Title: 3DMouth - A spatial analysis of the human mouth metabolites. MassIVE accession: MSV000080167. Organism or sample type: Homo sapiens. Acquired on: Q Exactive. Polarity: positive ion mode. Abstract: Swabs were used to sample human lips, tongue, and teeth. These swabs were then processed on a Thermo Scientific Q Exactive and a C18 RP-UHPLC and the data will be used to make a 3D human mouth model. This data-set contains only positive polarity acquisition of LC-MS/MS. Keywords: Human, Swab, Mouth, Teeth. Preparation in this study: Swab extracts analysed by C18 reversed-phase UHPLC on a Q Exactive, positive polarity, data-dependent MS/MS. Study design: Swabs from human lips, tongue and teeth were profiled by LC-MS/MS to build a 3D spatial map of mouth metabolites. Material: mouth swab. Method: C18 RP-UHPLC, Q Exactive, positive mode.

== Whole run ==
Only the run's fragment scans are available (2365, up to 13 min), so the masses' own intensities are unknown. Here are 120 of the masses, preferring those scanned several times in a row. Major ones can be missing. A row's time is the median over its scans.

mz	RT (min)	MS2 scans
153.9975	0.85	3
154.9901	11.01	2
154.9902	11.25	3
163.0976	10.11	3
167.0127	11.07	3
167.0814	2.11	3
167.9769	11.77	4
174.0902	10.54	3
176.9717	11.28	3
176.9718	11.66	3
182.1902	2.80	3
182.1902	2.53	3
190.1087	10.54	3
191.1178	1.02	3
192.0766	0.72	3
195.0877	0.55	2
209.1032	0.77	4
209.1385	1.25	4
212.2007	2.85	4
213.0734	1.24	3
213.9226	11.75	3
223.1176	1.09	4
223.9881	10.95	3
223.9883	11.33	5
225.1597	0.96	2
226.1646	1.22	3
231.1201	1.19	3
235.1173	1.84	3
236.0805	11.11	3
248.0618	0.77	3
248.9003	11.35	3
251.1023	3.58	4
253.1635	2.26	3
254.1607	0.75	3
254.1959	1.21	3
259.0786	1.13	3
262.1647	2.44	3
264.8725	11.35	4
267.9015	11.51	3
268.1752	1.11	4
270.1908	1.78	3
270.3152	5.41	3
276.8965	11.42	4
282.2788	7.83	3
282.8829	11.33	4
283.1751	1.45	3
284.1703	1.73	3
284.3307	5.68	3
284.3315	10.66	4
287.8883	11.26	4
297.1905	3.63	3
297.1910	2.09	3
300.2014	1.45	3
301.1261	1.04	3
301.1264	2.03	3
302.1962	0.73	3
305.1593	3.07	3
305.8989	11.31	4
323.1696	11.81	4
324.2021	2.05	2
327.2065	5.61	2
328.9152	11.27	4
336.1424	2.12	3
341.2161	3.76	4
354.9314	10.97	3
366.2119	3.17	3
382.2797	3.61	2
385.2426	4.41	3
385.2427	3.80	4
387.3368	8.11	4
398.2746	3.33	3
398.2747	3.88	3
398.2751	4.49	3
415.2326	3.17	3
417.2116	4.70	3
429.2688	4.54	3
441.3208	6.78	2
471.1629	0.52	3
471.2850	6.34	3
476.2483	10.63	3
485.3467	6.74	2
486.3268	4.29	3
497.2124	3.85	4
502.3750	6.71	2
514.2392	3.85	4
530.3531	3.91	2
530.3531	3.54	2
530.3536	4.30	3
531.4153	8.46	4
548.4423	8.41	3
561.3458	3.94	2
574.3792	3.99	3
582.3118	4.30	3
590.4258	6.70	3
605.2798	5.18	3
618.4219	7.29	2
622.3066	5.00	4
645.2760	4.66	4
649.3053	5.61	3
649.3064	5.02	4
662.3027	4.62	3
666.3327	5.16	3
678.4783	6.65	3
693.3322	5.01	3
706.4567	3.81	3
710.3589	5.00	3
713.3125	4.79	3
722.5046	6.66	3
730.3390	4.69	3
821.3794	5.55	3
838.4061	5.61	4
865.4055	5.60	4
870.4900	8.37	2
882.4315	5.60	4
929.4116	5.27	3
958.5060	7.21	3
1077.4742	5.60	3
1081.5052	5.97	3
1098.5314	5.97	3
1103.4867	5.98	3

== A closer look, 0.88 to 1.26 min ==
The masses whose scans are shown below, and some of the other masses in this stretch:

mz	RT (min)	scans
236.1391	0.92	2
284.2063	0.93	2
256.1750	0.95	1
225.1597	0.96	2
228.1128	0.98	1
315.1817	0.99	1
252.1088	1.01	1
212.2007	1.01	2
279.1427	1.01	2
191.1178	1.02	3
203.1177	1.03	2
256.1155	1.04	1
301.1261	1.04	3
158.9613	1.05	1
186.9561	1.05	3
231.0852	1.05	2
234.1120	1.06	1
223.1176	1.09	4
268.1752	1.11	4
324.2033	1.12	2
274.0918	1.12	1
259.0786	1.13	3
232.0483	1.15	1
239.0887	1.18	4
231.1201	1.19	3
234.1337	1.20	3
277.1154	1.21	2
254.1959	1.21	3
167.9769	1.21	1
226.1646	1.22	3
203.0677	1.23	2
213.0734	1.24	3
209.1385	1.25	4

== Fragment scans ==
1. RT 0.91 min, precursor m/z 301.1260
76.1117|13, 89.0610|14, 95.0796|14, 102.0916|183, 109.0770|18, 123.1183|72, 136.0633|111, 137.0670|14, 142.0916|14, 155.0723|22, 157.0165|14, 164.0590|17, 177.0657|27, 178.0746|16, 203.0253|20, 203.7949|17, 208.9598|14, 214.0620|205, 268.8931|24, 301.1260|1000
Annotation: Ion C13H18N4NaO3+, likely [M+Na]+ of C13H18N4O3; structure open. Another ion of the same compound would help confirm this. (p = 0.82).
Annotated peaks: 102.0916 = C5H12NO+; 109.0770 = C6H9N2+; 123.1183 = C9H15+; 301.1260 = C13H18N4NaO3+ precursor

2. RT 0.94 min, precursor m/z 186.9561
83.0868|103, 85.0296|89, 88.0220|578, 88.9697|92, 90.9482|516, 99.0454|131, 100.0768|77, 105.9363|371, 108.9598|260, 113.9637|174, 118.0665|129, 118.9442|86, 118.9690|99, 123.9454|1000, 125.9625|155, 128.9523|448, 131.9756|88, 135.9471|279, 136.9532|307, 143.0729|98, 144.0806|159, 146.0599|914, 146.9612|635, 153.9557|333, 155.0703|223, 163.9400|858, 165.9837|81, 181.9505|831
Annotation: Likely inorganic or metal-containing ion. (p = 0.80)

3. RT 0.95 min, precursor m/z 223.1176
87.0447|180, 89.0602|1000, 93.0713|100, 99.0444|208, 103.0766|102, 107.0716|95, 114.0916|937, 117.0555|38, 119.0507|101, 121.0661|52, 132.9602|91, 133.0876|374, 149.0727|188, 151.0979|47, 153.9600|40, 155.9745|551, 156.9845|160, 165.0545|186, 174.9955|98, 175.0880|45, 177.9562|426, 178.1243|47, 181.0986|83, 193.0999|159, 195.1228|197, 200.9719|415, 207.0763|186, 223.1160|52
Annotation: Ion C9H19O6+, likely [M+H]+ of C9H18O6; structure open. Much of the strong signal is not assigned to this ion.

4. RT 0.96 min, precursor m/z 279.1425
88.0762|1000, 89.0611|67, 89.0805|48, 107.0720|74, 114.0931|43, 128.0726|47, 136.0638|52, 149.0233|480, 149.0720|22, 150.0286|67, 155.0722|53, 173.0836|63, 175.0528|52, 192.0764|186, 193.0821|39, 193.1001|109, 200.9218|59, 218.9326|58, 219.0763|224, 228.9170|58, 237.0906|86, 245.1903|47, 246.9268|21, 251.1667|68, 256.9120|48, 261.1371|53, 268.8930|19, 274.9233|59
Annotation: Appears at about the same time as scan 1, and together they fit one molecule, C13H18N4O3, as [M+Na]+ there and [M+H]+ here. That would make the ion C13H19N4O3+.
Annotated peaks: 88.0762 = C4H10NO+; 107.0720 = C4H11O3+; 114.0931 = C6H12NO+; 128.0726 = C6H10NO2+; 149.0233 = C8H5O3+; 173.0836 = C9H9N4+; 175.0528 = C9H7N2O2+; 192.0764 = C9H10N3O2+; 193.1001 = C10H13N2O2+; 219.0763 = C11H11N2O3+; 261.1371 = C13H17N4O2+

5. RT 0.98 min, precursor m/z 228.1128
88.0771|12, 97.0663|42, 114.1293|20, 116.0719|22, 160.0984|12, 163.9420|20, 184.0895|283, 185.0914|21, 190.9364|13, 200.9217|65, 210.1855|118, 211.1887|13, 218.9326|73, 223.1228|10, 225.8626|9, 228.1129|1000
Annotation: Best ion formula, uncertain: C11H15N3NaO+. Another ion of the same compound would help confirm this.

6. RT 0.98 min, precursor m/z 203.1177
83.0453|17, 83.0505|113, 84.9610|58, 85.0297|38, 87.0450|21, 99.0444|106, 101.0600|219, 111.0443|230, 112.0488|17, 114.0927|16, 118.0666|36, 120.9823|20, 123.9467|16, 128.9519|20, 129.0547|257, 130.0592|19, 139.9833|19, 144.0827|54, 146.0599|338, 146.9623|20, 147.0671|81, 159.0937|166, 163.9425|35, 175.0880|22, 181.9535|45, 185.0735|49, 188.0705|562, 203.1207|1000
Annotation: Best ion formula, uncertain: C12H15N2O+. A better scan would help confirm this.

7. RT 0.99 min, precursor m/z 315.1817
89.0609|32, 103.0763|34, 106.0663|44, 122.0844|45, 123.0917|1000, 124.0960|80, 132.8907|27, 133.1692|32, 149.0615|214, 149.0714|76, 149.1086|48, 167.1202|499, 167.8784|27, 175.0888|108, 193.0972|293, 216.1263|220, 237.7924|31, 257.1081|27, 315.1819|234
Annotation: Formula candidates: C17H23N4O2+, score 0.51. Top candidate: [M+H]+ of C17H22N4O2. Assuming C17H23N4O2+: fragments: 193.0972 C10H13N2O2+, 175.0888 C10H11N2O+, 167.1202 C9H15N2O+, 149.1086 C9H13N2+, 149.0714 C8H9N2O+, 149.0615 C9H9O2+, 123.0917 C7H11N2+, 106.0663 C7H8N+. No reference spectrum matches.

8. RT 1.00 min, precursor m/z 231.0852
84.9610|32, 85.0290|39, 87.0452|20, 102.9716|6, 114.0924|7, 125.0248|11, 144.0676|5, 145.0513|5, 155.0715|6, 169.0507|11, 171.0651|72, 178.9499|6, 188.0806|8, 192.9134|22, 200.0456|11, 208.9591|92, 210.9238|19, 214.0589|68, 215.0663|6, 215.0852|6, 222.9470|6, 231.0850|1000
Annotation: Ion C9H12N4NaO2+, likely [M+Na]+ of C9H12N4O2; structure open. A better scan would help confirm this. (p = 0.82).
Annotated peaks: 85.0290 = C4H5O2+; 87.0452 = C4H7O2+; 114.0924 = C6H12NO+; 145.0513 = C7H5N4+; 171.0651 = C7H8N4Na+; 188.0806 = C8H11N3NaO+; 200.0456 = C8H7N3NaO2+; 214.0589 = C9H9N3NaO2+; 231.0850 = C9H12N4NaO2+ precursor

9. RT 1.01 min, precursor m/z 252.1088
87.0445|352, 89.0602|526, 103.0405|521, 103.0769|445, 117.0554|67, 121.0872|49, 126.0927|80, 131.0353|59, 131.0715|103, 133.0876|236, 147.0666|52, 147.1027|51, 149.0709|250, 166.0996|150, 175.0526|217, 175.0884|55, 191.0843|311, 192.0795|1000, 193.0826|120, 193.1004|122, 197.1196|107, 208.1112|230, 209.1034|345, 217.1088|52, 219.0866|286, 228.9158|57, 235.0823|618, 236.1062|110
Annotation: Ion C10H14N5O3+, likely [M+H]+ of C10H13N5O3; structure open. (p = 0.86).
Annotated peaks: 87.0445 = C4H7O2+; 89.0602 = C4H9O2+; 103.0405 = C4H7O3+; 103.0769 = C5H11O2+; 117.0554 = C5H9O3+; 126.0927 = C7H12NO+; 131.0715 = C6H11O3+; 147.0666 = C7H7N4+; 149.0709 = C8H9N2O+; 166.0996 = C8H12N3O+; 175.0526 = C9H7N2O2+; 192.0795 = C9H10N3O2+; 209.1034 = C9H13N4O2+; 235.0823 = C10H11N4O3+

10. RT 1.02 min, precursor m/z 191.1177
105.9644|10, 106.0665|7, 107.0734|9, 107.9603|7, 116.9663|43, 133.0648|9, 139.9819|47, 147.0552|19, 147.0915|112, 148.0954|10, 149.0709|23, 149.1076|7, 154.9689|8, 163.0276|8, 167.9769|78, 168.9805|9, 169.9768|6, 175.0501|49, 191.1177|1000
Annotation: Best ion formula, uncertain: C11H15N2O+. A better scan would help confirm this.

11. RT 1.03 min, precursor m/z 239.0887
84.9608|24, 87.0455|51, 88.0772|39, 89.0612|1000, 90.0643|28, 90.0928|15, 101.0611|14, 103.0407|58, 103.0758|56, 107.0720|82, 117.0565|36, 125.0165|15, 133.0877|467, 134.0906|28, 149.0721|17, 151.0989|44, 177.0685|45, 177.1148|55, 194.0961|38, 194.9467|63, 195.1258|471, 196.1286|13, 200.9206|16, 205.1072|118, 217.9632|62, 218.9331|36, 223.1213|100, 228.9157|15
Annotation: Tentatively Lactone G (AA-DEG), O=C1CCCCC(=O)OCCOCCO1 (C10H16O5, [M+Na]+). Another ion of the same compound would help confirm this. (p = 0.58).
Annotated peaks: 87.0455 = C4H7O2+; 89.0612 = C4H9O2+; 103.0407 = C4H7O3+; 103.0758 = C5H11O2+; 107.0720 = C4H11O3+; 151.0989 = C6H15O4+

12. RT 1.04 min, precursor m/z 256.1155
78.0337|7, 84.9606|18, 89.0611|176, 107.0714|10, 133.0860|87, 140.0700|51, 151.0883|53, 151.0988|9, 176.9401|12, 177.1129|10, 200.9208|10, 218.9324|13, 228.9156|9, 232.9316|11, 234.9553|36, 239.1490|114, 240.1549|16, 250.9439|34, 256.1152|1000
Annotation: Ion C10H19NNaO5+, likely [M+Na]+ of C10H19NO5; structure open. A better scan would help confirm this. (p = 0.85).
Annotated peaks: 78.0337 = C5H4N+; 89.0611 = C4H9O2+; 107.0714 = C4H11O3+; 151.0988 = C6H15O4+; 177.1129 = C8H17O4+; 256.1152 = C10H19NNaO5+ precursor

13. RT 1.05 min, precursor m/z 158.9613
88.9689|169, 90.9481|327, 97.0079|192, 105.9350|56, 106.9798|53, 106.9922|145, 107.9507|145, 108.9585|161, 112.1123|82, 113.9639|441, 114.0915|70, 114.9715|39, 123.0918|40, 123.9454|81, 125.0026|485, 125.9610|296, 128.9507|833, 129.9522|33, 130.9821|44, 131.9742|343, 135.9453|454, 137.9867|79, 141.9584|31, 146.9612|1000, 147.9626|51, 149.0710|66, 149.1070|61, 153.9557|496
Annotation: Likely inorganic or metal-containing ion. (p = 0.80)

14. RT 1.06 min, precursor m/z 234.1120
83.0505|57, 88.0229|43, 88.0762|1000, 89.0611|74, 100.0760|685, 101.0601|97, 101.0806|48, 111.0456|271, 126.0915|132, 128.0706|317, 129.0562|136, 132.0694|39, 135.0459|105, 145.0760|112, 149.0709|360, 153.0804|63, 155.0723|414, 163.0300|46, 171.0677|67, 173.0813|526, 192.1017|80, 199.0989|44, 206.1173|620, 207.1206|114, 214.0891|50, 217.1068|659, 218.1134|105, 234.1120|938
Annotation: Best ion formula, uncertain: C13H16NO3+. (p = 0.80).
Annotated peaks: 83.0505 = C5H7O+; 88.0762 = C4H10NO+; 100.0760 = C5H10NO+; 101.0601 = C5H9O2+; 111.0456 = C6H7O2+; 126.0915 = C7H12NO+; 128.0706 = C6H10NO2+; 129.0562 = C6H9O3+; 135.0459 = C8H7O2+; 192.1017 = C11H14NO2+; 206.1173 = C12H16NO2+; 234.1120 = C13H16NO3+ precursor

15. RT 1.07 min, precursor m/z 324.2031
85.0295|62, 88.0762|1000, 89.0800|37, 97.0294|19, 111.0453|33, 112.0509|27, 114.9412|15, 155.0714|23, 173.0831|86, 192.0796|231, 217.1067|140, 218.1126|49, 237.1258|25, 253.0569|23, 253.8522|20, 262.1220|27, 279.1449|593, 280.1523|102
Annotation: Mass differences fit C2H7N to 279.1449. By mass alone: 88.0762 C4H10NO+, 85.0295 C4H5O2+. Formula candidates: C14H30NO7+, score 0.22. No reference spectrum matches.

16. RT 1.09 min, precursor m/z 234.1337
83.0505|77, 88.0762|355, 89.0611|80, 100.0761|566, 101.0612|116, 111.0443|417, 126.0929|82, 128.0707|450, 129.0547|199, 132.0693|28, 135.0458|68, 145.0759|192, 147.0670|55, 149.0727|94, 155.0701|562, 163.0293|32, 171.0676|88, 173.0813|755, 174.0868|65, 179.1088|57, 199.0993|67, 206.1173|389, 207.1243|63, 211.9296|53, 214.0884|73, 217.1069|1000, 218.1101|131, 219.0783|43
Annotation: Best ion formula, uncertain: C10H20NO5+. (p = 0.81).
Annotated peaks: 83.0505 = C5H7O+; 89.0611 = C4H9O2+; 101.0612 = C5H9O2+; 111.0443 = C6H7O2+; 129.0547 = C6H9O3+; 135.0458 = C8H7O2+; 147.0670 = C6H11O4+; 171.0676 = C8H11O4+; 173.0813 = C8H13O4+; 199.0993 = C10H15O4+; 207.1243 = C9H19O5+; 217.1069 = C10H17O5+

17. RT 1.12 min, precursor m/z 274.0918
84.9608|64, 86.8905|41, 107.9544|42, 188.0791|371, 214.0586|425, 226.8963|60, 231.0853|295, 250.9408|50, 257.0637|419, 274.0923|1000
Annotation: Ion C10H13N5NaO3+, likely [M+Na]+ of C10H13N5O3; structure open. Another ion of the same compound would help confirm this. (p = 0.81).
Annotated peaks: 214.0586 = C9H9N3NaO2+; 231.0853 = C9H12N4NaO2+; 257.0637 = C10H10N4NaO3+; 274.0923 = C10H13N5NaO3+ precursor

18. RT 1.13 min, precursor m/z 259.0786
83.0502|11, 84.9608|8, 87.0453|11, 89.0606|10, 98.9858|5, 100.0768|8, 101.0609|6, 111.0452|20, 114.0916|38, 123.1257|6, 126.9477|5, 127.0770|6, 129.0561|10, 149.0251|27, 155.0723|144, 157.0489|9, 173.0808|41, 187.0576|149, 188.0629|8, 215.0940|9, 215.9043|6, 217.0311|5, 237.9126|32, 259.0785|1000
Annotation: Best ion formula, uncertain: C9H16NaO7+. Another ion of the same compound would help confirm this. (p = 0.83).
Annotated peaks: 83.0502 = C5H7O+; 87.0453 = C4H7O2+; 89.0606 = C4H9O2+; 111.0452 = C6H7O2+; 127.0770 = C7H11O2+; 129.0561 = C6H9O3+; 149.0251 = C8H5O3+; 187.0576 = C6H12NaO5+; 259.0785 = C9H16NaO7+ precursor

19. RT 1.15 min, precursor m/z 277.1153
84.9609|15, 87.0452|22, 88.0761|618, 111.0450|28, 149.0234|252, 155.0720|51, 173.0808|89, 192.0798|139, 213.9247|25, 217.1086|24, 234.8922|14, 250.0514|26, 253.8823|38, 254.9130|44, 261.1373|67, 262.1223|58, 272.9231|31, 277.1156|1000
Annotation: By mass alone: 88.0761 C4H10NO+. Formula candidates: C14H17N2O4+, score 0.11. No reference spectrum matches.

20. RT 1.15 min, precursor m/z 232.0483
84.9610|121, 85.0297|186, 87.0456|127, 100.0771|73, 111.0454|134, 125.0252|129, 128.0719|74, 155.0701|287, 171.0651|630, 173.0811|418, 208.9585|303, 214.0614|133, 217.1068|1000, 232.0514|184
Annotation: By mass alone: 87.0456 C4H7O2+, 85.0297 C4H5O2+. No formula scored well. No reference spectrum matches.

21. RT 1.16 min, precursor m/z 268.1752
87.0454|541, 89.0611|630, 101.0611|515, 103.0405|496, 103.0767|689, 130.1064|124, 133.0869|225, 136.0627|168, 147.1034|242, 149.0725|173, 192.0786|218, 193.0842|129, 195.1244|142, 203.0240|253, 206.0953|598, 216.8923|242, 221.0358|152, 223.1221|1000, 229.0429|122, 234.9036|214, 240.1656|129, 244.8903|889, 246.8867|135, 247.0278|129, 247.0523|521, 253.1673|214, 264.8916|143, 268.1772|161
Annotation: Best ion formula, uncertain: C11H26NO6+. Much of the strong signal is not assigned to this ion.

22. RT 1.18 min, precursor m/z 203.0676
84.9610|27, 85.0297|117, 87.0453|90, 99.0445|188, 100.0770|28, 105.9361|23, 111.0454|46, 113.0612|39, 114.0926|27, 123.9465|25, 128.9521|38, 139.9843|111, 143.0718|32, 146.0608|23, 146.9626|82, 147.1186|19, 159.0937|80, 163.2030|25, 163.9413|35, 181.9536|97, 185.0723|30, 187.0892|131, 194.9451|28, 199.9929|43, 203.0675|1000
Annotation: By mass alone: 87.0453 C4H7O2+, 85.0297 C4H5O2+. No formula scored well. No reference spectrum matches.

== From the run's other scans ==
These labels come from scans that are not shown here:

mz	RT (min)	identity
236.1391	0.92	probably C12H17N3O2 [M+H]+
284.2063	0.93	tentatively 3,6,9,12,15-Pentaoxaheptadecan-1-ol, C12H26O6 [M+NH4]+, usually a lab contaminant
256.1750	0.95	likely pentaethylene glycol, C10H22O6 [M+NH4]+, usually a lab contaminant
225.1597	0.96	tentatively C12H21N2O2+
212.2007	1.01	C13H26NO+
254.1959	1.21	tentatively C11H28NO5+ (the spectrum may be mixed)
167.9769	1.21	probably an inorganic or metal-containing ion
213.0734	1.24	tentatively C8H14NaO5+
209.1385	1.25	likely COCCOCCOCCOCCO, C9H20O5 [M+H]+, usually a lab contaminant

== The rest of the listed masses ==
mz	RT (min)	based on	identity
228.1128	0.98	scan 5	tentatively C11H15N3NaO+
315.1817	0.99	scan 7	unassigned
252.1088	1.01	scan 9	probably C10H13N5O3 [M+H]+
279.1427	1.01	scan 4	probably C13H18N4O3 [M+H]+
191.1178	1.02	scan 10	tentatively C11H15N2O+
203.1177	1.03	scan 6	tentatively C12H15N2O+
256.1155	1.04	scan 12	probably C10H19NO5 [M+Na]+
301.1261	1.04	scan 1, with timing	probably [M+Na]+ of the molecule that gives 279.1427 (C13H18N4O3)
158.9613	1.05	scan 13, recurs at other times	probably an inorganic or metal-containing ion (perhaps background, or a peak's tail)
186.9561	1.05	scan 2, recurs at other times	probably an inorganic or metal-containing ion (perhaps background, or a peak's tail)
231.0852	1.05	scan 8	probably C9H12N4O2 [M+Na]+
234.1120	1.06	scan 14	tentatively C13H16NO3+
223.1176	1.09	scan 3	probably C9H18O6 [M+H]+ (the spectrum may be mixed)
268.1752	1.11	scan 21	tentatively C11H26NO6+ (the spectrum may be mixed)
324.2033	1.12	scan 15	unassigned
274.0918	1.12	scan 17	probably C10H13N5O3 [M+Na]+
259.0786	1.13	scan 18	tentatively C9H16NaO7+
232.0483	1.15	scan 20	unassigned
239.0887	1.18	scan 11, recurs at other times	tentatively Lactone G (AA-DEG), C10H16O5 [M+Na]+, usually a lab contaminant (perhaps background, or a peak's tail)
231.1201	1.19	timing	probably [M+Na]+ of the molecule that gives 209.1385 (likely COCCOCCOCCOCCO), usually a lab contaminant
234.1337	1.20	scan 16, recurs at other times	tentatively C10H20NO5+ (perhaps background, or a peak's tail)
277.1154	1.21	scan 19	unassigned
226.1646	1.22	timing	probably [M+NH4]+ of the molecule that gives 209.1385 (likely COCCOCCOCCOCCO), usually a lab contaminant
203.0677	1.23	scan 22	unassigned

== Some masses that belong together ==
- At 1.01 min, 2 masses probably come from one molecule, C13H18N4O3: 279.1427 [M+H]+ and 301.1261 [M+Na]+.
- At 1.25 min, 3 masses probably come from one molecule, likely COCCOCCOCCOCCO (C9H20O5), usually a lab contaminant: 209.1385 [M+H]+, 231.1201 [M+Na]+ and 226.1646 [M+NH4]+.